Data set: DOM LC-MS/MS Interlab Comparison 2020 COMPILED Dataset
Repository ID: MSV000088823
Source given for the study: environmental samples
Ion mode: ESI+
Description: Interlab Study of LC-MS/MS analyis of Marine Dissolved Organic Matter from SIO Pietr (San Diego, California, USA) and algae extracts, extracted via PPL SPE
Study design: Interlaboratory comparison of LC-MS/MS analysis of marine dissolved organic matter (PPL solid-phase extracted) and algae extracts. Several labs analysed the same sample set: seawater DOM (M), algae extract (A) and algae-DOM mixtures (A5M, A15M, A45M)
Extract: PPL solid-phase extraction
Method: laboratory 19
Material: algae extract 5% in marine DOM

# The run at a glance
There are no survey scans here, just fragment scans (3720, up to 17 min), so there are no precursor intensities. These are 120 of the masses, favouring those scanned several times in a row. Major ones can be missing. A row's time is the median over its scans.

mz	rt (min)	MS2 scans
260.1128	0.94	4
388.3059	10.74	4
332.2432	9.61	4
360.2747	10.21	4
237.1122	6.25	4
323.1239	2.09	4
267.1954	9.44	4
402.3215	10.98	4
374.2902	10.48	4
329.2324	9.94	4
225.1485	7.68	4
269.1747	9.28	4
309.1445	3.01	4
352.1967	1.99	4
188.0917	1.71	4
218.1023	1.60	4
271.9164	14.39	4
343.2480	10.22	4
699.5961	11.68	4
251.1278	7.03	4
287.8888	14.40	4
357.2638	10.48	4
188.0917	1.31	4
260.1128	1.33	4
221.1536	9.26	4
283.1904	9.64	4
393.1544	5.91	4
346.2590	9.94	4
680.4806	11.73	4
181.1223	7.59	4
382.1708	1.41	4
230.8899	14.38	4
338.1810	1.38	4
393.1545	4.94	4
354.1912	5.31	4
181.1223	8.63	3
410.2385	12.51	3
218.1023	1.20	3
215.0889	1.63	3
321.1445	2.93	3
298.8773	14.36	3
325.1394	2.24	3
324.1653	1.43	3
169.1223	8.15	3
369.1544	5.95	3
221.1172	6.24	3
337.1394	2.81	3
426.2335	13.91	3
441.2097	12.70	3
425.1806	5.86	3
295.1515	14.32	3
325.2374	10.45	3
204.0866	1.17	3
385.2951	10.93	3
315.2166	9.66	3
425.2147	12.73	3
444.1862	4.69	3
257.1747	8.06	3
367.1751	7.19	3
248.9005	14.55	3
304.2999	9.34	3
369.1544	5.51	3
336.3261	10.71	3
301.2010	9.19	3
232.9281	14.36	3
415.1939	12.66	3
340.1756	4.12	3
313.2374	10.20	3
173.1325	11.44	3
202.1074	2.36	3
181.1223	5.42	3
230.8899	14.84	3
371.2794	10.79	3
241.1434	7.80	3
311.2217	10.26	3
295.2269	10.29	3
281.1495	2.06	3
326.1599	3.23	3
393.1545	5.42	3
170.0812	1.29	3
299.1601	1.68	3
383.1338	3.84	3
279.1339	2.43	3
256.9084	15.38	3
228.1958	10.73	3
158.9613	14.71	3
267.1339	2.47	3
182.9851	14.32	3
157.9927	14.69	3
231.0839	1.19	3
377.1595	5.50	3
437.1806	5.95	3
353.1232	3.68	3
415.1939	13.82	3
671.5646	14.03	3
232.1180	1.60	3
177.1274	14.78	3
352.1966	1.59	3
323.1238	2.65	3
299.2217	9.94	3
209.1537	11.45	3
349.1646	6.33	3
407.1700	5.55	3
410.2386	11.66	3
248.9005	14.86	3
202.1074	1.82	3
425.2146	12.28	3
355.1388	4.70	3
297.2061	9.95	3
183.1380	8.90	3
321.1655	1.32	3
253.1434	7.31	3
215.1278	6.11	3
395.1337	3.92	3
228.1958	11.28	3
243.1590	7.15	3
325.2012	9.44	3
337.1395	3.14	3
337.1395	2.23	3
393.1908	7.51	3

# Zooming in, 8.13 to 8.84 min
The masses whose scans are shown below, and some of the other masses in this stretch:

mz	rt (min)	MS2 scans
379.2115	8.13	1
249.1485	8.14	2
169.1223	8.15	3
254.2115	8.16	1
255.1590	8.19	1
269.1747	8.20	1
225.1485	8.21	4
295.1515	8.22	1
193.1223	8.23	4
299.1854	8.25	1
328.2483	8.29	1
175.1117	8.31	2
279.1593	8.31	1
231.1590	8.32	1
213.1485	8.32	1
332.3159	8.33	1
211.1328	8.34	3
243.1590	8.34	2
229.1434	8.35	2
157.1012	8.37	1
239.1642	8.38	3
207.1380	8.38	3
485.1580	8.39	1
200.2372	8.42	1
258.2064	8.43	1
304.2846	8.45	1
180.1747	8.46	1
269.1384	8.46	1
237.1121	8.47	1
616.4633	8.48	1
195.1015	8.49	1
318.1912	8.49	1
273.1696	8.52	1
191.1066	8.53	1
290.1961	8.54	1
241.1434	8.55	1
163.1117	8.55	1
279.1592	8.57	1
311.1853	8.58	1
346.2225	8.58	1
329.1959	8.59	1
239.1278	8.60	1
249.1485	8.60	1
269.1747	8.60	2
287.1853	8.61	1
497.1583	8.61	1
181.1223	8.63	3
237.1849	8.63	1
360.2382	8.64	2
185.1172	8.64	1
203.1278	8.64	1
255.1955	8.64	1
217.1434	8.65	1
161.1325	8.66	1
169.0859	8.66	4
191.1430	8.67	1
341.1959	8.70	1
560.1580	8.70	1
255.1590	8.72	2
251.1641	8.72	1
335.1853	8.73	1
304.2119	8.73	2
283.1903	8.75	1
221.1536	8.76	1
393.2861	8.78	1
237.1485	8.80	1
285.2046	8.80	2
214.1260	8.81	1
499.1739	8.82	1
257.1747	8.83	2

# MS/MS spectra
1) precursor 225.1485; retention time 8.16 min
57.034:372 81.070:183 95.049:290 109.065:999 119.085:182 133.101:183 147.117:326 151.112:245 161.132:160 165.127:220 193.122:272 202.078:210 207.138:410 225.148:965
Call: Assigned product ions: 207.138 C13H19O2+, 109.065 C7H9O+. Composition C13H21O3+; not identified further.

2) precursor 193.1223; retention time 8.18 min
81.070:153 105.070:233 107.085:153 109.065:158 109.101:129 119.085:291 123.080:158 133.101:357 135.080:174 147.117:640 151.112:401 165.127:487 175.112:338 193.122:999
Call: Assigned ions: 165.127 C11H17O+, 151.112 C10H15O+, 147.117 C11H15+, 133.101 C10H13+. Composition C12H17O2+; not identified further.

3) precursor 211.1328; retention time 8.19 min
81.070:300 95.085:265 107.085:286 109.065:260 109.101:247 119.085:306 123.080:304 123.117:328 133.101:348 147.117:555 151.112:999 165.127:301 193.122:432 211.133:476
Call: Fragment formulas: 151.112 C10H15O+, 147.117 C11H15+. Ion C12H19O3+, likely [M+H]+ of C12H18O3; structure open.

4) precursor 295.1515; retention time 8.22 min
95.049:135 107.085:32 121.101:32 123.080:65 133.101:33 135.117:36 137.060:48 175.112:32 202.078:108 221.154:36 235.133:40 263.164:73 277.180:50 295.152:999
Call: Composition C14H24NaO5+; not identified further. Another ion of the same compound would help confirm this.

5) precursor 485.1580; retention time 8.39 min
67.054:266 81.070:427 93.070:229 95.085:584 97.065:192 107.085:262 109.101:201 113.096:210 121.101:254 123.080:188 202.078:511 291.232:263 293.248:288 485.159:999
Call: Fragments: 95.085 C7H11+, 81.070 C6H9+, 67.054 C5H7+. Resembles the [M+K]+ spectrum of syringaresinol (COc1cc(C2OCC3C(c4cc(OC)c(O)c(OC)c4)OCC23)cc(OC)c1O, m/z 457.1259); the precursor differs by +C2H4. Ion C24H30KO8+, neutral C24H30O8. Treat the relationship as a lead only.

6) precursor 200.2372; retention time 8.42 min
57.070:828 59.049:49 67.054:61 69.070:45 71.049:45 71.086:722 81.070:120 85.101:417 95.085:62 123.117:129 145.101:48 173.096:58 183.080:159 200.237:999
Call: Assigned product ions: 85.101 C6H13+, 71.086 C5H11+, 57.070 C4H9+. Composition C13H30N+; not identified further.

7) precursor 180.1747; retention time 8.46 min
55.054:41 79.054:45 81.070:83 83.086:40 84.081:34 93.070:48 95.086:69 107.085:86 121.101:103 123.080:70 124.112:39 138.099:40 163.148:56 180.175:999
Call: Assigned ions: 107.085 C8H11+, 95.086 C7H11+, 81.070 C6H9+. Composition C12H22N+; not identified further.

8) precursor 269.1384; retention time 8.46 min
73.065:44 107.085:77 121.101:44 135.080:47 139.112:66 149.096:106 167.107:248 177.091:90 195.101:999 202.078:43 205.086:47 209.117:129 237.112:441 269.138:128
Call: Fragment formulas: 237.112 C13H17O4+, 209.117 C12H17O3+, 195.101 C11H15O3+, 167.107 C10H15O2+. Composition C14H21O5+; not identified further.

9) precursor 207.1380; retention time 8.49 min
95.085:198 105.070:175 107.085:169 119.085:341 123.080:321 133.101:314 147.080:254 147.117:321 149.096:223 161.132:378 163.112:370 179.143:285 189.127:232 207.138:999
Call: Fragment formulas: 163.112 C11H15O+, 161.132 C12H17+, 119.085 C9H11+. Composition C13H19O2+; not identified further.

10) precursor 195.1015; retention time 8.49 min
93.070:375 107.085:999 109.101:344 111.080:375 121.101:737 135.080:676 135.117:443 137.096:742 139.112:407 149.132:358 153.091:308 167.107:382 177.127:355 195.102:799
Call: Assigned product ions: 139.112 C9H15O+, 137.096 C9H13O+, 135.080 C9H11O+, 107.085 C8H11+. Composition C11H15O3+; not identified further.

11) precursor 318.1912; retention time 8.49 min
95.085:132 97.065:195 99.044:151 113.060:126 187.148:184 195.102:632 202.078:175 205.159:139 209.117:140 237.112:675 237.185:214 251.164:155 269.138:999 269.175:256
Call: Peaks explained: 269.138 C14H21O5+, 237.112 C13H17O4+. Ion C15H28NO6+, likely [M+NH4]+ of C15H24O6; structure open.

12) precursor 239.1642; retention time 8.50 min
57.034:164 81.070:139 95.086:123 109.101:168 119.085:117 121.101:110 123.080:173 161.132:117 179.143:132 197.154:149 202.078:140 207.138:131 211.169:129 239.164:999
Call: Assigned product ions: 197.154 C12H21O2+, 109.101 C8H13+, 57.034 C3H5O+. Composition C14H23O3+; not identified further.

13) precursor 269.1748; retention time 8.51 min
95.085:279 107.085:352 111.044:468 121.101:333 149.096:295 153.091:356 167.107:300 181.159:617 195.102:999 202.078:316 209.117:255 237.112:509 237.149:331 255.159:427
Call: Fragments: 195.102 C11H15O3+, 181.159 C12H21O+, 111.044 C6H7O2+. Composition C15H25O4+; not identified further.

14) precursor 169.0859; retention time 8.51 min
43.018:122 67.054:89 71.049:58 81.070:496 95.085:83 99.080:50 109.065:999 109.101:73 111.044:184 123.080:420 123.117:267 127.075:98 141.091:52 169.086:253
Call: Composition C9H13O3+; not identified further.

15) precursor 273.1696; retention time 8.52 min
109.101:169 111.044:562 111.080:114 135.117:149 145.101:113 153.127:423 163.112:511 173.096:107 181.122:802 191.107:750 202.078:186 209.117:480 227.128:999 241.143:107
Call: Assigned product ions: 227.128 C12H19O4+, 191.107 C12H15O2+, 181.122 C11H17O2+. Ion C14H25O5+, likely [M+H]+ of C14H24O5; structure open.

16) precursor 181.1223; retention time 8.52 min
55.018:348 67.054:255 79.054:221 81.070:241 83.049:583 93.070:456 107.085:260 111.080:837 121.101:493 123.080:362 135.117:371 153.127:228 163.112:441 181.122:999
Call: Fragments: 163.112 C11H15O+, 135.117 C10H15+, 111.080 C7H11O+, 93.070 C7H9+, 83.049 C5H7O+, 55.018 C3H3O+. Composition C11H17O2+; not identified further.

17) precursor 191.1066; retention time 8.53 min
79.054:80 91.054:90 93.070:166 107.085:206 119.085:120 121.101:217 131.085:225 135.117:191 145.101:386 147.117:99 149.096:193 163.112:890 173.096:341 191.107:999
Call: Assigned ions: 163.112 C11H15O+, 145.101 C11H13+. Composition C12H15O2+; not identified further.

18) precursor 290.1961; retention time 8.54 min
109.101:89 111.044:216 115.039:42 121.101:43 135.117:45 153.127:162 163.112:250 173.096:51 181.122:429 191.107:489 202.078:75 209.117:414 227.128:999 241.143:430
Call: Appears at about the same time as scan 15, and together they fit one molecule, C14H24O5, as [M+H]+ there and [M+NH4]+ here. The ion is then C14H28NO5+.

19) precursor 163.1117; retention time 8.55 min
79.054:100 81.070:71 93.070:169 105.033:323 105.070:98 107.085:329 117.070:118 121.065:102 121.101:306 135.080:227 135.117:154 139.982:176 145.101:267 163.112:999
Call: Peaks explained: 145.101 C11H13+, 135.117 C10H15+, 135.080 C9H11O+, 107.085 C8H11+, 105.033 C7H5O+, 93.070 C7H9+. Composition C11H15O+; not identified further.

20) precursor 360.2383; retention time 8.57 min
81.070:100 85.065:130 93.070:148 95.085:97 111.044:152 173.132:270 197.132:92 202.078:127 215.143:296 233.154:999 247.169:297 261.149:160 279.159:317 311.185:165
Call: Fragments: 279.159 C16H23O4+, 233.154 C15H21O2+. Ion C18H34NO6+, likely [M+NH4]+ of C18H30O6; structure open.

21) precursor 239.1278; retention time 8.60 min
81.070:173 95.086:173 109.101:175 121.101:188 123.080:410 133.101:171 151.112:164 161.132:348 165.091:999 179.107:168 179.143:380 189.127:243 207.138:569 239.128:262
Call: Fragments: 165.091 C10H13O2+, 161.132 C12H17+, 109.101 C8H13+, 95.086 C7H11+. Ion C13H19O4+, likely [M+H]+ of C13H18O4; structure open.

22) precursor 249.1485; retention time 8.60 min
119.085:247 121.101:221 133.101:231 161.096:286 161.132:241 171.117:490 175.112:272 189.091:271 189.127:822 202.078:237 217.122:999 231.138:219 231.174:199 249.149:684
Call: Fragments: 217.122 C14H17O2+, 189.127 C13H17O+. Composition C15H21O3+; not identified further.

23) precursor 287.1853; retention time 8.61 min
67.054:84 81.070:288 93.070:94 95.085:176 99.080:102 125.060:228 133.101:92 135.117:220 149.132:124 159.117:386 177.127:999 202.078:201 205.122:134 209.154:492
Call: Assigned ions: 209.154 C13H21O2+, 177.127 C12H17O+. Ion C15H27O5+, likely [M+H]+ of C15H26O5; structure open.

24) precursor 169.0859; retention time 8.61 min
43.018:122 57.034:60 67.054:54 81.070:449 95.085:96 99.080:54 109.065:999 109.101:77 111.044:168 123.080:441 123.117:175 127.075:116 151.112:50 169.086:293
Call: Fragments: 111.044 C6H7O2+, 109.065 C7H9O+, 81.070 C6H9+, 43.018 C2H3O+. Ion C9H13O3+, likely [M+H]+ of C9H12O3; structure open.

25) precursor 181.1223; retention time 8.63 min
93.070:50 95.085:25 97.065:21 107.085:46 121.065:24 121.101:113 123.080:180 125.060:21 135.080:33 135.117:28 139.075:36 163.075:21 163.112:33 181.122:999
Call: Assigned ions: 107.085 C8H11+, 93.070 C7H9+. Composition C11H17O2+; not identified further.

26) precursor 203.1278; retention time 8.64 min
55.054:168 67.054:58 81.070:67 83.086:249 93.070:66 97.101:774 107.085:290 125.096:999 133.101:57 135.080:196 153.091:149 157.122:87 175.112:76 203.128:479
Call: Peaks explained: 125.096 C8H13O+, 97.101 C7H13+. Composition C10H19O4+; not identified further. May be an in-source fragment.

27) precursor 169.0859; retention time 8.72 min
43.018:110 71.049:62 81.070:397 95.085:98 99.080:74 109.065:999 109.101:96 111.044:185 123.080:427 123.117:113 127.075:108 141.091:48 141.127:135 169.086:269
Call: Assigned ions: 111.044 C6H7O2+, 109.065 C7H9O+, 81.070 C6H9+, 43.018 C2H3O+. Composition C9H13O3+; not identified further.

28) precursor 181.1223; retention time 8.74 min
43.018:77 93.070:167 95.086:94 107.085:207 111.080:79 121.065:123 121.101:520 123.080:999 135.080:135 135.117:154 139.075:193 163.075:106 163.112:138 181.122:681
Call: Fragments: 163.112 C11H15O+, 139.075 C8H11O2+, 135.117 C10H15+, 135.080 C9H11O+, 107.085 C8H11+, 93.070 C7H9+. Composition C11H17O2+; not identified further.

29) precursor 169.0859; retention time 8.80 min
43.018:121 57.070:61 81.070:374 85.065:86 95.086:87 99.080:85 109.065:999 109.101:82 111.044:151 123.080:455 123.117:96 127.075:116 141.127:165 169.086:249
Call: Peaks explained: 127.075 C7H11O2+, 111.044 C6H7O2+, 109.065 C7H9O+, 95.086 C7H11+, 81.070 C6H9+, 43.018 C2H3O+. Ion C9H13O3+, likely [M+H]+ of C9H12O3; structure open.
Chance of each structure for C9H12O3 [M+H]+: 3-methyl-2-(3-oxobutyl)-2H-furan-5-one, CC(=O)CCC1OC(=O)C=C1C, p=27%; 3,5-dimethyl-5-(2-oxopropyl)furan-2-one, CC(=O)CC1(C)C=C(C)C(=O)O1, p=14%; CC(=O)CCC1=C(C)COC1=O (in silico), p=5%; something else, p=54%

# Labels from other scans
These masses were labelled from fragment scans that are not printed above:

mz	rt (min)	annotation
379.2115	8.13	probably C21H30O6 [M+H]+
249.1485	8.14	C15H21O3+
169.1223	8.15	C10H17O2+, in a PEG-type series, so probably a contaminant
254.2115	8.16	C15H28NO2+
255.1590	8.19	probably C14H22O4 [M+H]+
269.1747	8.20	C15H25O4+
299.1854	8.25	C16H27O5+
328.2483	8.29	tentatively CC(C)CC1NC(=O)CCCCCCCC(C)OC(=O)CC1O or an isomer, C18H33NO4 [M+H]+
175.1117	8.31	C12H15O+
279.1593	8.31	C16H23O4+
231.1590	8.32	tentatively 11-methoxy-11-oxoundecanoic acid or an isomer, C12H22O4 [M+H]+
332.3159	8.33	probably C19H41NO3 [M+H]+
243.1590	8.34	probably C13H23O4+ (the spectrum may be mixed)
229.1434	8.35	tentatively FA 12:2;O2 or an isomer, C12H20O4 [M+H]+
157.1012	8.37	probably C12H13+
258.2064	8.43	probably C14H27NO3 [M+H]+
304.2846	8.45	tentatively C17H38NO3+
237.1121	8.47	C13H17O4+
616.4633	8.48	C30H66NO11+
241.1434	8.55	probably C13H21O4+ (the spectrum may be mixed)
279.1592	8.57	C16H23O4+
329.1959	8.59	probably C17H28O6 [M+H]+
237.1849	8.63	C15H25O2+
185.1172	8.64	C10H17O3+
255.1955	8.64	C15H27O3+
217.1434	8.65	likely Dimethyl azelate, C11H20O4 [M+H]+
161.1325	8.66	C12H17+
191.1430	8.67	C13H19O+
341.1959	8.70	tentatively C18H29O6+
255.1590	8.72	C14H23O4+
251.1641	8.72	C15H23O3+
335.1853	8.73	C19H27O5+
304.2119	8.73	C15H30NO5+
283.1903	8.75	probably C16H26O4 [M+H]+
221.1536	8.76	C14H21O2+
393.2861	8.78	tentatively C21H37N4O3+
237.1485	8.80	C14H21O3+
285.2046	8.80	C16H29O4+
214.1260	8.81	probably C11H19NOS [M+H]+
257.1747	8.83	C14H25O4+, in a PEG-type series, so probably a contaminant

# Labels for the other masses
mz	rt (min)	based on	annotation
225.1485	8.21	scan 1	C13H21O3+
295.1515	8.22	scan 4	probably C14H24NaO5+
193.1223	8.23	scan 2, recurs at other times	C12H17O2+ (perhaps background, or a peak's tail)
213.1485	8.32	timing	probably [M+H-H2O]+ of the molecule that gives 231.1590 (tentatively 11-methoxy-11-oxoundecanoic acid or an isomer)
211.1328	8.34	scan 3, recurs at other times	probably C12H18O3 [M+H]+ (perhaps background, or a peak's tail)
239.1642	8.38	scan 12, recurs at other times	C14H23O3+ (perhaps background, or a peak's tail)
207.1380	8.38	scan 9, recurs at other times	C13H19O2+ (perhaps background, or a peak's tail)
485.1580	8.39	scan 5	probably C24H30O8 [M+K]+
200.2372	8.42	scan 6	C13H30N+
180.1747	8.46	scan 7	C12H22N+
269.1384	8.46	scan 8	C14H21O5+
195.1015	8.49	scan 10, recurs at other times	C11H15O3+ (perhaps background, or a peak's tail)
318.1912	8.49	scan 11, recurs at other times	probably C15H24O6 [M+NH4]+ (perhaps background, or a peak's tail)
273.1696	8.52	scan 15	probably C14H24O5 [M+H]+
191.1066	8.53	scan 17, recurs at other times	C12H15O2+ (perhaps background, or a peak's tail)
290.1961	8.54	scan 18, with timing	probably [M+NH4]+ of the molecule that gives 273.1696 (C14H24O5)
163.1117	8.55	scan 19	C11H15O+
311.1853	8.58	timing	probably [M+H-H2O]+ of the molecule that gives 329.1959 (C17H28O6)
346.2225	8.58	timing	probably [M+NH4]+ of the molecule that gives 329.1959 (C17H28O6)
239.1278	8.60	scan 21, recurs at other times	probably C13H18O4 [M+H]+ (perhaps background, or a peak's tail)
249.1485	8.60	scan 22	C15H21O3+
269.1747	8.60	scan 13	C15H25O4+
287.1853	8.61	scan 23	probably C15H26O5 [M+H]+
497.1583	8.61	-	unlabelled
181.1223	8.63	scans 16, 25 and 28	C11H17O2+
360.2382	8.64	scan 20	probably C18H30O6 [M+NH4]+
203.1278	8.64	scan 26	C10H19O4+
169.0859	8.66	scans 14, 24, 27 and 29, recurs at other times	probably C9H12O3 [M+H]+ (perhaps background, or a peak's tail)
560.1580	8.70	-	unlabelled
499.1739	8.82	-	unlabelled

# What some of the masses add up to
- At 8.32 min, 2 masses probably come from one molecule, tentatively 11-methoxy-11-oxoundecanoic acid or an isomer (C12H22O4): 231.1590 [M+H]+ and 213.1485 [M+H-H2O]+.
- At 8.52 min, 2 masses probably come from one molecule, C14H24O5: 273.1696 [M+H]+ and 290.1961 [M+NH4]+.
- At 8.59 min, 3 masses probably come from one molecule, C17H28O6: 329.1959 [M+H]+, 346.2225 [M+NH4]+ and 311.1853 [M+H-H2O]+.